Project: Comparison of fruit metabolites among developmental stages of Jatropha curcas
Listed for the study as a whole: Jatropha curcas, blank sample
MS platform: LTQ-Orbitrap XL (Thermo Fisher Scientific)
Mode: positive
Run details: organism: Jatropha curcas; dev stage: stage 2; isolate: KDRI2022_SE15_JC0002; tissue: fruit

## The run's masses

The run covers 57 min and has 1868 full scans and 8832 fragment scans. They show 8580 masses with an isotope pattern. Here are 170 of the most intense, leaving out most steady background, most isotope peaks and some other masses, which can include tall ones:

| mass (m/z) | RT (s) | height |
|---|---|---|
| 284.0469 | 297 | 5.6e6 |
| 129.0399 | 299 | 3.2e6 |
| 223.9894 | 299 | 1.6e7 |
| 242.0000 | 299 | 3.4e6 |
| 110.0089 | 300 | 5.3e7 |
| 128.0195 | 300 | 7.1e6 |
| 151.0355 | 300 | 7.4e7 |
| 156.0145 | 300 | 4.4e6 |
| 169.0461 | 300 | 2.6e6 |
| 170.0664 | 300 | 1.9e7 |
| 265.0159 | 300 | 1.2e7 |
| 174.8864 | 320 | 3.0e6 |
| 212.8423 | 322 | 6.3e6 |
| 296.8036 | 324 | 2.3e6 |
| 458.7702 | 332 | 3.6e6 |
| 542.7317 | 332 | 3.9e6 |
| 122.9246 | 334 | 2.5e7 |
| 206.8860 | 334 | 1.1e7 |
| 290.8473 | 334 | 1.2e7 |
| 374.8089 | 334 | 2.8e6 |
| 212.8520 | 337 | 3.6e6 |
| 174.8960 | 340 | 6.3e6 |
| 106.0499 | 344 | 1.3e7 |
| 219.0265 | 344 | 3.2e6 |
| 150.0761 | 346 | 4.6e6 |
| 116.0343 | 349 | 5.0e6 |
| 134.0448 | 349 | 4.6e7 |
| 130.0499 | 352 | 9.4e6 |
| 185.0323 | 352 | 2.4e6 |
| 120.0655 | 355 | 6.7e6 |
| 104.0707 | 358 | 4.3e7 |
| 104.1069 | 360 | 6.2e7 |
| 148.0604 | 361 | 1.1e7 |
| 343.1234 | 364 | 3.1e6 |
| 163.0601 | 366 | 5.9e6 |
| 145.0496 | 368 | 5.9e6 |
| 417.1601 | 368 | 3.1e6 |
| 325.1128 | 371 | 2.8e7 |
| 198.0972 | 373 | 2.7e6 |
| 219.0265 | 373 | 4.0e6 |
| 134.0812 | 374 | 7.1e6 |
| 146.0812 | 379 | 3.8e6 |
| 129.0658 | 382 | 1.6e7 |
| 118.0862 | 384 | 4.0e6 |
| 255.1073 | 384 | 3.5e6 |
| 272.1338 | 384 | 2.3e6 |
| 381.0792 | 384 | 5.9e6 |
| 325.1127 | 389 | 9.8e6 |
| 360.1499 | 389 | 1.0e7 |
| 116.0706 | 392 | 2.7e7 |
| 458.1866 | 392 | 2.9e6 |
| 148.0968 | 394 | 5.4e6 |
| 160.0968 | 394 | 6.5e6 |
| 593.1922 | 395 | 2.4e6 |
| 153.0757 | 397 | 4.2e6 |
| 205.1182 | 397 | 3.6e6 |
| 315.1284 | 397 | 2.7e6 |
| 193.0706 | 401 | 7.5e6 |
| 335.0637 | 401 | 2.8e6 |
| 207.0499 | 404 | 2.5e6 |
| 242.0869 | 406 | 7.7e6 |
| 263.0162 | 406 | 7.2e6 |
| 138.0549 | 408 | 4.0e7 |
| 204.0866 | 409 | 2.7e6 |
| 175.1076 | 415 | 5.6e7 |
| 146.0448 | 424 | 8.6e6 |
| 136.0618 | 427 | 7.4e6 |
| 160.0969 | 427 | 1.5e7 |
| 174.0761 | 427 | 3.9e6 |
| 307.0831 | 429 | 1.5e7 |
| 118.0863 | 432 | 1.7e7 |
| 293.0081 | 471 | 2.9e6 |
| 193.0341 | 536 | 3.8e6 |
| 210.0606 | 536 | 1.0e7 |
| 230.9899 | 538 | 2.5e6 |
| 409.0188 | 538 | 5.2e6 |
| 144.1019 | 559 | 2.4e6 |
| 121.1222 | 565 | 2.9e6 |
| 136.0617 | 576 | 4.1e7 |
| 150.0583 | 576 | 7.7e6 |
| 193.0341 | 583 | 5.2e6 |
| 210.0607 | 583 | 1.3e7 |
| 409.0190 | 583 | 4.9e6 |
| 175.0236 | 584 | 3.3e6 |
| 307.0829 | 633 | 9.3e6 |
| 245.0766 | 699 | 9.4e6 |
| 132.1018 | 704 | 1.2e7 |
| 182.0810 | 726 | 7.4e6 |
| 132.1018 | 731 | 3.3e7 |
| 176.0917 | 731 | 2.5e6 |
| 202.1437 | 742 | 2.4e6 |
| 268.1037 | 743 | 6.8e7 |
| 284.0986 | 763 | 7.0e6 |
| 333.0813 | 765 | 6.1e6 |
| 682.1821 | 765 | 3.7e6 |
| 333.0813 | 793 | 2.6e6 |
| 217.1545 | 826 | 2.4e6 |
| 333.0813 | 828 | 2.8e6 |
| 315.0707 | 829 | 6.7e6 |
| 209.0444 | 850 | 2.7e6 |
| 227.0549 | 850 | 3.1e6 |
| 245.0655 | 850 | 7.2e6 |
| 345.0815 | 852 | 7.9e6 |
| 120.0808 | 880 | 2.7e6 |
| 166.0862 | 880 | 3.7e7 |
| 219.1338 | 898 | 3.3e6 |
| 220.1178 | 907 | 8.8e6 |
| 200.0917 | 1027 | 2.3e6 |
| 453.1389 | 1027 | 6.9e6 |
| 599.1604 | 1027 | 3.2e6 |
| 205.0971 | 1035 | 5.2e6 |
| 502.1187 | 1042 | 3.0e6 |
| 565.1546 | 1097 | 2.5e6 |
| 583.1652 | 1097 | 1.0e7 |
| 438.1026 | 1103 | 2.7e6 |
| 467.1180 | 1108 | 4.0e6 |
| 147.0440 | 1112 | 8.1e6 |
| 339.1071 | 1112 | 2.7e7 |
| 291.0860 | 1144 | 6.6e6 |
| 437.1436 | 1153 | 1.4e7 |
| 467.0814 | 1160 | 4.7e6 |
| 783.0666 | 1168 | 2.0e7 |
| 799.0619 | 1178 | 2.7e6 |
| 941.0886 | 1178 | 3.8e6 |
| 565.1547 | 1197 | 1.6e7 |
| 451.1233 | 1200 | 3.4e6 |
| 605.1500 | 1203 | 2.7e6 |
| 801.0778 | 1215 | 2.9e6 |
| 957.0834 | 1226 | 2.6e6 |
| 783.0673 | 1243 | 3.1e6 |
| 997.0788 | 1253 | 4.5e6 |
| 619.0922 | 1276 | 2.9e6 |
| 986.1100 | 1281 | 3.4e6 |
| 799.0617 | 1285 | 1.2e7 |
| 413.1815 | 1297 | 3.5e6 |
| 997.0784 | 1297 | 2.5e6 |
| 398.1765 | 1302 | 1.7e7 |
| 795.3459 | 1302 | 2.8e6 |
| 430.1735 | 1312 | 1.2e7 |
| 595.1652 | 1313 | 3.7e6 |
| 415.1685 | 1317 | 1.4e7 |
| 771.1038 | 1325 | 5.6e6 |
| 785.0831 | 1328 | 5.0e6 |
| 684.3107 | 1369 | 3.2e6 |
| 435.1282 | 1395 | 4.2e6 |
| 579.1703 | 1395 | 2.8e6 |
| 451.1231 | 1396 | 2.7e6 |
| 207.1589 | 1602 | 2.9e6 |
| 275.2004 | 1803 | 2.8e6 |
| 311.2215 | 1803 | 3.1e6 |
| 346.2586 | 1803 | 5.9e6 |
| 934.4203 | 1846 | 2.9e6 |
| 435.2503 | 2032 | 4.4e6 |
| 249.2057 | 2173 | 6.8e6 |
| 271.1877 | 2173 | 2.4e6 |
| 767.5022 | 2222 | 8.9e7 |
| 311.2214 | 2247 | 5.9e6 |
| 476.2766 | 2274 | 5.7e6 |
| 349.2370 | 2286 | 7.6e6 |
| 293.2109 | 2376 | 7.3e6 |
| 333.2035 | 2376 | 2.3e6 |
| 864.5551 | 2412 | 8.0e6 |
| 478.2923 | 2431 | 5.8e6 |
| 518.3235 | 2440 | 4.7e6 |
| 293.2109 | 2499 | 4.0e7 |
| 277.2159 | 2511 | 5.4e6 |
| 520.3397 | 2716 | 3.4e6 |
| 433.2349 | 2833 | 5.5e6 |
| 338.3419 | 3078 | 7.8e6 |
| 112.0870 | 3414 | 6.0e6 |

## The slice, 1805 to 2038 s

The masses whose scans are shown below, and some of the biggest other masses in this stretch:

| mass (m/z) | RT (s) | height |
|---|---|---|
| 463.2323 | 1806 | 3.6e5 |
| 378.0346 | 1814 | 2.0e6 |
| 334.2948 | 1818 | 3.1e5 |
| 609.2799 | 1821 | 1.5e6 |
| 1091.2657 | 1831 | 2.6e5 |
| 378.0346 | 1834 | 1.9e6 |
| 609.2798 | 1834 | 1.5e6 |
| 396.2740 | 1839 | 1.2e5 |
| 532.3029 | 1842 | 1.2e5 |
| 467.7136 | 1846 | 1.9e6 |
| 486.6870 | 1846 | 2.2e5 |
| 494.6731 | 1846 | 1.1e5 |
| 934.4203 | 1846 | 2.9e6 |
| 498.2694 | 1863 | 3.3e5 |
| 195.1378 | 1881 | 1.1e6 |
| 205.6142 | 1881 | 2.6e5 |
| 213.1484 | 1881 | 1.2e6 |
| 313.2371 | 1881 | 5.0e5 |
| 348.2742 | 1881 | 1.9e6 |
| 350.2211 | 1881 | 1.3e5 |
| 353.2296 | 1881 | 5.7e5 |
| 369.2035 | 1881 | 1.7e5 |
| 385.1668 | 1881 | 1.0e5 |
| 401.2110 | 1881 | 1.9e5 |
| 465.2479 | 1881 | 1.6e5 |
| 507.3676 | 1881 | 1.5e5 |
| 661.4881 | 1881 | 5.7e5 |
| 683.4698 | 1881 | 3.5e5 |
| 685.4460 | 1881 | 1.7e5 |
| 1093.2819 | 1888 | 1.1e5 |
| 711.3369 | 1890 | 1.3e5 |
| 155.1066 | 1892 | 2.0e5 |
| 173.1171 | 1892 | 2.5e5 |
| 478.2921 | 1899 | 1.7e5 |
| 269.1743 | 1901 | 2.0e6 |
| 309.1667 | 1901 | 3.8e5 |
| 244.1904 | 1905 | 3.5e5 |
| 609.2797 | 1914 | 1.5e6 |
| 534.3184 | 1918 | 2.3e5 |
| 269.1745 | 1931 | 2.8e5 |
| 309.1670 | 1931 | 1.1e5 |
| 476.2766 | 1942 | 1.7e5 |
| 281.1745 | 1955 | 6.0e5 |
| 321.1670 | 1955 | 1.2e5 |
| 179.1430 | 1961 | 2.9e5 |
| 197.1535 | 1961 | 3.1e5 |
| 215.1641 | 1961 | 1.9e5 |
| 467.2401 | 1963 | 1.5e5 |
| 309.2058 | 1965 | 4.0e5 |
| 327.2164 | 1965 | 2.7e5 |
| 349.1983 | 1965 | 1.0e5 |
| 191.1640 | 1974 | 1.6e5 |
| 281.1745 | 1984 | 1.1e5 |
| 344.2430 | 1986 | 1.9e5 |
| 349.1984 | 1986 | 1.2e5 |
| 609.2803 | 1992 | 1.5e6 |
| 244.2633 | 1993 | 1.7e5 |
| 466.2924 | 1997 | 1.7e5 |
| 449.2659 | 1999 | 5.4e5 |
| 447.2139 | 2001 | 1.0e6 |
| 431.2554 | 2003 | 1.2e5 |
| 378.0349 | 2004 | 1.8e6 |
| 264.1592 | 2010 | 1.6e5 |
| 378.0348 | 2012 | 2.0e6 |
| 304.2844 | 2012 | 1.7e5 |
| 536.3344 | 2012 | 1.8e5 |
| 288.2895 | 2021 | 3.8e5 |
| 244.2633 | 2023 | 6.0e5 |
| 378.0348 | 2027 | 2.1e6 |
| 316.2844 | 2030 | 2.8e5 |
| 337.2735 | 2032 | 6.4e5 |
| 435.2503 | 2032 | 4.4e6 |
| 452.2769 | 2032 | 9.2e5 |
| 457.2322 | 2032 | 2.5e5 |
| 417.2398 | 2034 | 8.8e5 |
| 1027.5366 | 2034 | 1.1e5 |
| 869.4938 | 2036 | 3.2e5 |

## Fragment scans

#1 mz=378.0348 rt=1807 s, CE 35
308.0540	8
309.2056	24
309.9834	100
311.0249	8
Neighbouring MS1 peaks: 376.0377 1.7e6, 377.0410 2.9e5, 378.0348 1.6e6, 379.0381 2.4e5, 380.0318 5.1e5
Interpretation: Likely inorganic or metal-containing ion. A better scan would help confirm this. Confidence 0.78.

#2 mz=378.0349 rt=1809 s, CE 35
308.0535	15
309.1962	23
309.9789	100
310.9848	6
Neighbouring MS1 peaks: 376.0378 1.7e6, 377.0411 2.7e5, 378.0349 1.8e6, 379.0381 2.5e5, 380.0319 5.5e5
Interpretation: Likely inorganic or metal-containing ion. Confidence 0.80.

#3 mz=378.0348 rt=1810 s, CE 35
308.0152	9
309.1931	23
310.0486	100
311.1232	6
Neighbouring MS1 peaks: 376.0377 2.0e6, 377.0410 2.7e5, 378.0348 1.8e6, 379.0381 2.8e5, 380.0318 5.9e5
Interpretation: Likely inorganic or metal-containing ion. A better scan would help confirm this. Confidence 0.78.

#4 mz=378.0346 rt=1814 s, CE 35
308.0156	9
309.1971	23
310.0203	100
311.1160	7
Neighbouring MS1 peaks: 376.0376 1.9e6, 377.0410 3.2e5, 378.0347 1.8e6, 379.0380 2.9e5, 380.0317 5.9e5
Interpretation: Likely inorganic or metal-containing ion. A better scan would help confirm this. Confidence 0.78.

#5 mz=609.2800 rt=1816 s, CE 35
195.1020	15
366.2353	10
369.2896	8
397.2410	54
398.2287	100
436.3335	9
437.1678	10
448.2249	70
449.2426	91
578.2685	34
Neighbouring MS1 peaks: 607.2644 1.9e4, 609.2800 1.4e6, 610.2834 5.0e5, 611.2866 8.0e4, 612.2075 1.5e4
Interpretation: [M+H]+ of C33H40N2O9; best candidate, uncertain: Reserpine, COC(=O)C1C2CC3c4[nH]c5cc(OC)ccc5c4CCN3CC2CC(OC(=O)c2cc(OC)c(OC)c(OC)c2)C1OC. A better scan would help confirm this. Confidence 0.52.
Peak assignments: 195.1020 C11H15O3+ | 448.2249 C31H30NO2+ | 449.2426 C27H33N2O4+
Possible structures for C33H40N2O9 [M+H]+ (probability): Reserpine, COC(=O)C1C2CC3c4[nH]c5cc(OC)ccc5c4CCN3CC2CC(OC(=O)c2cc(OC)c(OC)c(OC)c2)C1OC: 0.52 | Methoserpidine, COC(=O)C1C2CC3c4[nH]c5ccc(OC)cc5c4CCN3CC2CC(OC(=O)c2cc(OC)c(OC)c(OC)c2)C1OC: 0.03 | none of these: 0.45

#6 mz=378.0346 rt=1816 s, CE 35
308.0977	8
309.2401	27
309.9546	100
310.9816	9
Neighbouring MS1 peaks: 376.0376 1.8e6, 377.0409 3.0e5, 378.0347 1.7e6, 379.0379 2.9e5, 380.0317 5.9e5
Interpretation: Likely inorganic or metal-containing ion. A better scan would help confirm this. Confidence 0.78.

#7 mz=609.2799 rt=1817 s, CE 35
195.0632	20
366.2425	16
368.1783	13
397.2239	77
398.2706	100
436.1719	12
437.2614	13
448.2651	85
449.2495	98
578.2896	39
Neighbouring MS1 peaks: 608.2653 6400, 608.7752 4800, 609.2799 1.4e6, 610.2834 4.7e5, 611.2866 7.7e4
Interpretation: [M+H]+ of C33H40N2O9; best candidate, uncertain: Reserpine, COC(=O)C1C2CC3c4[nH]c5cc(OC)ccc5c4CCN3CC2CC(OC(=O)c2cc(OC)c(OC)c(OC)c2)C1OC. A better scan would help confirm this. Confidence 0.58.
Peak assignments: 366.2425 C24H32NO2+ | 398.2706 C25H36NO3+
Possible structures for C33H40N2O9 [M+H]+ (probability): Reserpine, COC(=O)C1C2CC3c4[nH]c5cc(OC)ccc5c4CCN3CC2CC(OC(=O)c2cc(OC)c(OC)c(OC)c2)C1OC: 0.58 | none of these: 0.42

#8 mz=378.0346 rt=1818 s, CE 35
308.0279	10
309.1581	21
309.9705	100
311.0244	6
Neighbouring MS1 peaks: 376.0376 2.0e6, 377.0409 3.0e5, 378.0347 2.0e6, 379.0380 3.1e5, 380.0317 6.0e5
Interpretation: Likely inorganic or metal-containing ion. A better scan would help confirm this. Confidence 0.78.

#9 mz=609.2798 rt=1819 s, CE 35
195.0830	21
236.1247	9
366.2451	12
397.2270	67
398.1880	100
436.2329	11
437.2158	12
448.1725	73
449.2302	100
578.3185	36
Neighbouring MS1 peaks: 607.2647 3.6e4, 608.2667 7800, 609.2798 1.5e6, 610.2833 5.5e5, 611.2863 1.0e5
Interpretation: [M+H]+ of C33H40N2O9; best candidate, uncertain: Reserpine, COC(=O)C1C2CC3c4[nH]c5cc(OC)ccc5c4CCN3CC2CC(OC(=O)c2cc(OC)c(OC)c(OC)c2)C1OC. A better scan would help confirm this. Confidence 0.58.
Peak assignments: 397.2270 C27H29N2O+ | 398.1880 C30H24N+ | 436.2329 C23H34NO7+ | 437.2158 C23H33O8+
Possible structures for C33H40N2O9 [M+H]+ (probability): Reserpine, COC(=O)C1C2CC3c4[nH]c5cc(OC)ccc5c4CCN3CC2CC(OC(=O)c2cc(OC)c(OC)c(OC)c2)C1OC: 0.58 | none of these: 0.42

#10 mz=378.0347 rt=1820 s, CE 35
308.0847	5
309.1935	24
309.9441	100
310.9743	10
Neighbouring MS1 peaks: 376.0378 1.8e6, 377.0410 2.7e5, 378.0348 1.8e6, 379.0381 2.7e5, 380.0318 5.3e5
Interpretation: Likely inorganic or metal-containing ion. A better scan would help confirm this. Confidence 0.78.

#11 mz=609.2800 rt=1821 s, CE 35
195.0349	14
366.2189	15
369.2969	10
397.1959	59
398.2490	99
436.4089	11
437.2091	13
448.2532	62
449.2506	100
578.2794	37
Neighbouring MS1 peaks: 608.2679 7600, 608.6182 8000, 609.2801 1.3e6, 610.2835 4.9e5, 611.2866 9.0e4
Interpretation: Ion formula probably C33H41N2O9+. A better scan would help confirm this.

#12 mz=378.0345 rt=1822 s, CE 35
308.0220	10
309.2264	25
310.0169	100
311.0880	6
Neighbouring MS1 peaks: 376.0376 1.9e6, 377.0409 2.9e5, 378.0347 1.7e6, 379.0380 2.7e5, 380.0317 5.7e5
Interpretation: Likely inorganic or metal-containing ion. A better scan would help confirm this. Confidence 0.78.

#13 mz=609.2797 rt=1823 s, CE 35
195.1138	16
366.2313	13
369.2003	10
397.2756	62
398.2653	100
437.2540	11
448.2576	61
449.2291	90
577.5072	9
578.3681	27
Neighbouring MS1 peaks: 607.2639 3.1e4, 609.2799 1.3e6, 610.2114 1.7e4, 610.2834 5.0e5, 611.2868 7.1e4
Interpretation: Ion formula probably C33H41N2O9+. A better scan would help confirm this. Confidence 0.88.
Peak assignments: 195.1138 C10H15N2O2+ | 369.2003 C18H29N2O6+ | 397.2756 C26H37O3+

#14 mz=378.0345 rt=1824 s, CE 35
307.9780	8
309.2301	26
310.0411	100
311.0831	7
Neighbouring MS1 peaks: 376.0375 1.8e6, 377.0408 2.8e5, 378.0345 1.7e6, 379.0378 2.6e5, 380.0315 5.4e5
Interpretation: Likely inorganic or metal-containing ion. A better scan would help confirm this. Confidence 0.78.

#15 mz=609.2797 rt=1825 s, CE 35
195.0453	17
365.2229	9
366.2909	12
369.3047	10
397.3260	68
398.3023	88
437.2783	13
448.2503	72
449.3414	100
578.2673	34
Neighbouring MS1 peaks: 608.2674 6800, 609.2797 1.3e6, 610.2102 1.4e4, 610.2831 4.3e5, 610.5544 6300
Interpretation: Ion formula probably C33H41N2O9+. A better scan would help confirm this. Much of the strong signal is not assigned to this ion.

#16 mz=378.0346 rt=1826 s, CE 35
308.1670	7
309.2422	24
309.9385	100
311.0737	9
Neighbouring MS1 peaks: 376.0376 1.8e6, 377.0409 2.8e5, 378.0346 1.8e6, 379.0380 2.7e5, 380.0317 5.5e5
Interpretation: Likely inorganic or metal-containing ion. A better scan would help confirm this. Confidence 0.78.

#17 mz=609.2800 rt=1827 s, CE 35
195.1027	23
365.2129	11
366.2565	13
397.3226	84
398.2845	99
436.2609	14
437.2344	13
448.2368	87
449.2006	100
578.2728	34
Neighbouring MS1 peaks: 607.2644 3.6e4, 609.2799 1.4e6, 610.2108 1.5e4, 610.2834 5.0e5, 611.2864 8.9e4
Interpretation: [M+H]+ of C33H40N2O9; probably Reserpine, COC(=O)C1C2CC3c4[nH]c5cc(OC)ccc5c4CCN3CC2CC(OC(=O)c2cc(OC)c(OC)c(OC)c2)C1OC or a near isomer. A better scan would help confirm this. Confidence 0.83.
Peak assignments: 195.1027 C11H15O3+ | 365.2129 C24H29O3+ | 398.2845 C29H36N+ | 437.2344 C27H33O5+
Possible structures for C33H40N2O9 [M+H]+ (probability): Reserpine, COC(=O)C1C2CC3c4[nH]c5cc(OC)ccc5c4CCN3CC2CC(OC(=O)c2cc(OC)c(OC)c(OC)c2)C1OC: 0.26 | Methoserpidine, COC(=O)C1C2CC3c4[nH]c5ccc(OC)cc5c4CCN3CC2CC(OC(=O)c2cc(OC)c(OC)c(OC)c2)C1OC: 0.10 | none of these: 0.64

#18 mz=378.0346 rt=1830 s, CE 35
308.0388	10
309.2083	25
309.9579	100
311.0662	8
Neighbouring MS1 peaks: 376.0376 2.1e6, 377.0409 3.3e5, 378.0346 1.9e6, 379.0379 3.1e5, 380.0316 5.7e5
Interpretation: Likely inorganic or metal-containing ion. A better scan would help confirm this. Confidence 0.78.

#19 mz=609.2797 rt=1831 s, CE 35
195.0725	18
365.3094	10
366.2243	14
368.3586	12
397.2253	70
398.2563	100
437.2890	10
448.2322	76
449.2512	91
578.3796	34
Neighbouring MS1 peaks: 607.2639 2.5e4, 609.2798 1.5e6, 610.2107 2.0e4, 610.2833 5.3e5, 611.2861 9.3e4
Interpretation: [M+H]+ of C33H40N2O9; best candidate, uncertain: Reserpine, COC(=O)C1C2CC3c4[nH]c5cc(OC)ccc5c4CCN3CC2CC(OC(=O)c2cc(OC)c(OC)c(OC)c2)C1OC. A better scan would help confirm this. Confidence 0.52.
Peak assignments: 448.2322 C24H34NO7+
Possible structures for C33H40N2O9 [M+H]+ (probability): Reserpine, COC(=O)C1C2CC3c4[nH]c5cc(OC)ccc5c4CCN3CC2CC(OC(=O)c2cc(OC)c(OC)c(OC)c2)C1OC: 0.52 | Methoserpidine, COC(=O)C1C2CC3c4[nH]c5ccc(OC)cc5c4CCN3CC2CC(OC(=O)c2cc(OC)c(OC)c(OC)c2)C1OC: 0.23 | none of these: 0.25

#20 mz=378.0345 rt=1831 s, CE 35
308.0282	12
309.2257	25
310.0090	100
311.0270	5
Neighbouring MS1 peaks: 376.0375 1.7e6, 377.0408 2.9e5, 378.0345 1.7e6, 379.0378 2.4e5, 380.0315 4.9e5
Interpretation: Likely inorganic or metal-containing ion. A better scan would help confirm this. Confidence 0.78.

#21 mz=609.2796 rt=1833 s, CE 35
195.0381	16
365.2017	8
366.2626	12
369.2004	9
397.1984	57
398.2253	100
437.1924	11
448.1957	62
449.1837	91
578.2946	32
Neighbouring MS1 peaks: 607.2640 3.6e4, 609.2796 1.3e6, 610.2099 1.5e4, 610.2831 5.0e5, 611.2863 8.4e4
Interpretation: Ion formula probably C33H41N2O9+. A better scan would help confirm this. Confidence 0.87.
Peak assignments: 365.2017 C26H25N2+ | 369.2004 C18H29N2O6+ | 448.1957 C23H30NO8+

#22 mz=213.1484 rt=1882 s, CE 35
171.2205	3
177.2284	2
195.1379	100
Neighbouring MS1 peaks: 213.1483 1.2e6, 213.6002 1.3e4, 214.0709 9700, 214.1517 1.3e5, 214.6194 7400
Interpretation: Ion formula probably C12H21O3+. Confidence 0.79.
Peak assignments: 195.1379 C12H19O2+ (loss of H2O)

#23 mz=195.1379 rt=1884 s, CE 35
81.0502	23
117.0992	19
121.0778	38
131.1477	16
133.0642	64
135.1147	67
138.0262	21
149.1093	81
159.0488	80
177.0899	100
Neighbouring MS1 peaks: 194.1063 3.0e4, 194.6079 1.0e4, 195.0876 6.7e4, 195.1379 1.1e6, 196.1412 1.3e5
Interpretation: Comes out with scan 22, whose fragments include this mass, so it may be a piece formed before the scan. From this scan alone: Ion formula probably C12H19O2+. Another ion of the same compound would help confirm this. Much of the strong signal is not assigned to this ion.

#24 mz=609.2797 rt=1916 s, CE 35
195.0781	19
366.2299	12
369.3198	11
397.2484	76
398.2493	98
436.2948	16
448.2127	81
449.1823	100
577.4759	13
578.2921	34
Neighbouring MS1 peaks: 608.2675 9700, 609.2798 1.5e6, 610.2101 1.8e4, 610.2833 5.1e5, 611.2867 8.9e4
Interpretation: [M+H]+ of C33H40N2O9; best candidate, uncertain: Reserpine, COC(=O)C1C2CC3c4[nH]c5cc(OC)ccc5c4CCN3CC2CC(OC(=O)c2cc(OC)c(OC)c(OC)c2)C1OC. A better scan would help confirm this. Confidence 0.51.
Peak assignments: 195.0781 C9H11N2O3+ | 397.2484 C24H33N2O3+ | 398.2493 C28H32NO+ | 448.2127 C27H30NO5+ | 449.1823 C23H29O9+
Possible structures for C33H40N2O9 [M+H]+ (probability): Reserpine, COC(=O)C1C2CC3c4[nH]c5cc(OC)ccc5c4CCN3CC2CC(OC(=O)c2cc(OC)c(OC)c(OC)c2)C1OC: 0.51 | Methoserpidine, COC(=O)C1C2CC3c4[nH]c5ccc(OC)cc5c4CCN3CC2CC(OC(=O)c2cc(OC)c(OC)c(OC)c2)C1OC: 0.12 | none of these: 0.37

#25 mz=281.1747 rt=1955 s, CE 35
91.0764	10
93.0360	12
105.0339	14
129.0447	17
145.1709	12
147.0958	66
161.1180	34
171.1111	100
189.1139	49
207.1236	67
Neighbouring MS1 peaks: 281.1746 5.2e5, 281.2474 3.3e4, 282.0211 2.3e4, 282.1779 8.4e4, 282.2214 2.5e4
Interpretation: Ion formula probably C16H25O4+. This spectrum alone may not be enough to confirm it. Much of the strong signal is not assigned to this ion.

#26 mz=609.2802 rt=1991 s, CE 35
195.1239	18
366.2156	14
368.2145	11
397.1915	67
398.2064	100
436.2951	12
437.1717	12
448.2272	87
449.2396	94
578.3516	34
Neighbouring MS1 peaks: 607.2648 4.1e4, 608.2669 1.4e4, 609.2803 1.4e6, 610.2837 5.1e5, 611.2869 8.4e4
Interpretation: [M+H]+ of C33H40N2O9; best candidate, uncertain: Reserpine, COC(=O)C1C2CC3c4[nH]c5cc(OC)ccc5c4CCN3CC2CC(OC(=O)c2cc(OC)c(OC)c(OC)c2)C1OC. A better scan would help confirm this. Confidence 0.58.
Peak assignments: 195.1239 C8H19O5+ | 437.1717 C24H25N2O6+ | 448.2272 C31H30NO2+
Possible structures for C33H40N2O9 [M+H]+ (probability): Reserpine, COC(=O)C1C2CC3c4[nH]c5cc(OC)ccc5c4CCN3CC2CC(OC(=O)c2cc(OC)c(OC)c(OC)c2)C1OC: 0.58 | Methoserpidine, COC(=O)C1C2CC3c4[nH]c5ccc(OC)cc5c4CCN3CC2CC(OC(=O)c2cc(OC)c(OC)c(OC)c2)C1OC: 0.07 | none of these: 0.35

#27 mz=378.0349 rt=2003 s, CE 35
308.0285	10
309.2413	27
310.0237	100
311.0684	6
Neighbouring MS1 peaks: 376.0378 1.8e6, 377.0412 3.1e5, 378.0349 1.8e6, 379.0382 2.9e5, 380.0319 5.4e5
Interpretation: Likely inorganic or metal-containing ion. A better scan would help confirm this. Confidence 0.78.

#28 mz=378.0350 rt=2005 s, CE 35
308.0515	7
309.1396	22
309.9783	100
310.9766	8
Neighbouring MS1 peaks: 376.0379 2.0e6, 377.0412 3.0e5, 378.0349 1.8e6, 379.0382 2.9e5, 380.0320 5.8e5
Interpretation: Likely inorganic or metal-containing ion. Confidence 0.65.

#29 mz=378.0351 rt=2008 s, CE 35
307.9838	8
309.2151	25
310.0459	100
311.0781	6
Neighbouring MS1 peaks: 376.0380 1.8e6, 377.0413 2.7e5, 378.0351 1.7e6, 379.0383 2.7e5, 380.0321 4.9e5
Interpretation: Likely inorganic or metal-containing ion. A better scan would help confirm this. Confidence 0.78.

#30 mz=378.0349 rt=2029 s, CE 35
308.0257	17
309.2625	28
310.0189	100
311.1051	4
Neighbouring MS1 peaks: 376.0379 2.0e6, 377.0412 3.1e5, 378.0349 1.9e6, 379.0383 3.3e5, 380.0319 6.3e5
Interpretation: Likely inorganic or metal-containing ion. A better scan would help confirm this. Confidence 0.78.

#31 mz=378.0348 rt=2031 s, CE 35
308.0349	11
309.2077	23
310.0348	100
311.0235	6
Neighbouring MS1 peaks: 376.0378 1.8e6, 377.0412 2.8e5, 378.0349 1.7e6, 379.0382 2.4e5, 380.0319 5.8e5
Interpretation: Likely inorganic or metal-containing ion. A better scan would help confirm this. Confidence 0.78.

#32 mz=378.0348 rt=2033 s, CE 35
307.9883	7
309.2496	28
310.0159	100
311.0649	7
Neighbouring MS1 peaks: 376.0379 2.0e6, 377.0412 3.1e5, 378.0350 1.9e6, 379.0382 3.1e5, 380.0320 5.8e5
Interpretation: Likely inorganic or metal-containing ion. A better scan would help confirm this. Confidence 0.78.

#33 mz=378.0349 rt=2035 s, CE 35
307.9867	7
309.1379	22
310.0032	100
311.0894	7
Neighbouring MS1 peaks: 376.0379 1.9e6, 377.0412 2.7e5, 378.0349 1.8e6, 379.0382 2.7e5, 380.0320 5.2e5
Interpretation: Likely inorganic or metal-containing ion. A better scan would help confirm this. Confidence 0.78.

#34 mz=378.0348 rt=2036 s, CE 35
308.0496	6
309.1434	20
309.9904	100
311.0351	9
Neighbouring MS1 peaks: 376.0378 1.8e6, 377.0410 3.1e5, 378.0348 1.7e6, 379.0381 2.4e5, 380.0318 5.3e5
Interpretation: Likely inorganic or metal-containing ion. A better scan would help confirm this. Confidence 0.78.

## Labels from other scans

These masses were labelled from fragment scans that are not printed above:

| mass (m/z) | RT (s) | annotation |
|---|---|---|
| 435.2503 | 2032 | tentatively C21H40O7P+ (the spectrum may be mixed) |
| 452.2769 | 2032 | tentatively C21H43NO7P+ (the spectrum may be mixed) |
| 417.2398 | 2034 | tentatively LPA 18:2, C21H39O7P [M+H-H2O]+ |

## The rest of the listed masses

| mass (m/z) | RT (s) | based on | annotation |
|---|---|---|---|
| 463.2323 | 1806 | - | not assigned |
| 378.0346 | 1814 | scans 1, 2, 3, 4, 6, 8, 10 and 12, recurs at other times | probably an inorganic or metal-containing ion (perhaps background, or a peak's tail) |
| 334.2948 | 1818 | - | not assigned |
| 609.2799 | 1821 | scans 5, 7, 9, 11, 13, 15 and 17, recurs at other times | likely Reserpine or an isomer, C33H40N2O9 [M+H]+, often an added standard (perhaps background, or a peak's tail) |
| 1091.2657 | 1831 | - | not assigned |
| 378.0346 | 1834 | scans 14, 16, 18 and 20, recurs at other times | probably an inorganic or metal-containing ion (perhaps background, or a peak's tail) |
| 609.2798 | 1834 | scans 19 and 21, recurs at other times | tentatively Reserpine, C33H40N2O9 [M+H]+, often an added standard (perhaps background, or a peak's tail) |
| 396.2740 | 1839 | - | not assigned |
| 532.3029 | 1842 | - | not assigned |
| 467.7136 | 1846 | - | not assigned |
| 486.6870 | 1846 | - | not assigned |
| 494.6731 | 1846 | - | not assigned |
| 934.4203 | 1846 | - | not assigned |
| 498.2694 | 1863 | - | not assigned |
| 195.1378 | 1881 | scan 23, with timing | C12H19O2+, probably an in-source fragment of the molecule that gives 213.1484 (tentatively C12H21O3+) |
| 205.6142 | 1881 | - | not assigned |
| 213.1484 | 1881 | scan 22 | tentatively C12H21O3+ |
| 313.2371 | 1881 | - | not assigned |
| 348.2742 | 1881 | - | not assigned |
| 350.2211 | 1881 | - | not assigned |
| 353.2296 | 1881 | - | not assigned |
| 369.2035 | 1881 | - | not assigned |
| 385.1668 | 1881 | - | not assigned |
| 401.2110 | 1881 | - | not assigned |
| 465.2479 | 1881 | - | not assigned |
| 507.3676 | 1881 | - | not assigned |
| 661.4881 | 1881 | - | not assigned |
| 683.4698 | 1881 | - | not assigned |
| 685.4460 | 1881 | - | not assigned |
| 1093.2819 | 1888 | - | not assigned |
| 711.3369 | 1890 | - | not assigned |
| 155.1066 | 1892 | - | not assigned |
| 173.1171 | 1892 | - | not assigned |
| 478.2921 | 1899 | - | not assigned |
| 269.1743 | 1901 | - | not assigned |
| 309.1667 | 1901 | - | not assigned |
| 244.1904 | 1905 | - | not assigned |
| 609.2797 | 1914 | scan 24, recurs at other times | tentatively Reserpine, C33H40N2O9 [M+H]+, often an added standard (perhaps background, or a peak's tail) |
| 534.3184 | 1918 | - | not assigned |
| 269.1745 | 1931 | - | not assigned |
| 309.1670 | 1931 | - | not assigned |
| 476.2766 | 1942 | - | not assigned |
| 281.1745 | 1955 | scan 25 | tentatively C16H25O4+ (the spectrum may be mixed) |
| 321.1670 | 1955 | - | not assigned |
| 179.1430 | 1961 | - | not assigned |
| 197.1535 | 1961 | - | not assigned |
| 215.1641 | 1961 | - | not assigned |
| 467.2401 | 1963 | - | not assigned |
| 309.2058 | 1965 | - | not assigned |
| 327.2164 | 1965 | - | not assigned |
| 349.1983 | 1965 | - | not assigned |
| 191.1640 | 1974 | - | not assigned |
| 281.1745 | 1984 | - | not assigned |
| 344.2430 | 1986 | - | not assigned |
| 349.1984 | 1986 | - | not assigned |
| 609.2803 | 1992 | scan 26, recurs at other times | tentatively Reserpine, C33H40N2O9 [M+H]+, often an added standard (perhaps background, or a peak's tail) |
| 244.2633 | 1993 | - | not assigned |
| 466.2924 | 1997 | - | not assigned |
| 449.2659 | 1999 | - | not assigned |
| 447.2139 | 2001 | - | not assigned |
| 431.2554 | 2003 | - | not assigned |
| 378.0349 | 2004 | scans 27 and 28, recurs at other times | probably an inorganic or metal-containing ion (perhaps background, or a peak's tail) |
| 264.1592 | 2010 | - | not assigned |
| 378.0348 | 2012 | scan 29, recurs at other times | probably an inorganic or metal-containing ion (perhaps background, or a peak's tail) |
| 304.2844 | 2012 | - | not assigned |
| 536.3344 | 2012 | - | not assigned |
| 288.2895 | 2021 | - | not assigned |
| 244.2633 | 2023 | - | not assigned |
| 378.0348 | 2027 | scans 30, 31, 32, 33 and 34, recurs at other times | probably an inorganic or metal-containing ion (perhaps background, or a peak's tail) |
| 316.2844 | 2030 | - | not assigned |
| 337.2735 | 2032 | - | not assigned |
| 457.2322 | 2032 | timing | probably [M+Na]+ of the molecule that gives 417.2398 (tentatively LPA 18:2) |
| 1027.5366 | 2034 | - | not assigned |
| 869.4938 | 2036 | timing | probably [2M+H]+ of the molecule that gives 417.2398 (tentatively LPA 18:2) |

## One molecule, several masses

- At 2034 s, 3 masses probably come from one molecule, tentatively LPA 18:2 (C21H39O7P): 417.2398 [M+H-H2O]+, 457.2322 [M+Na]+ and 869.4938 [2M+H]+.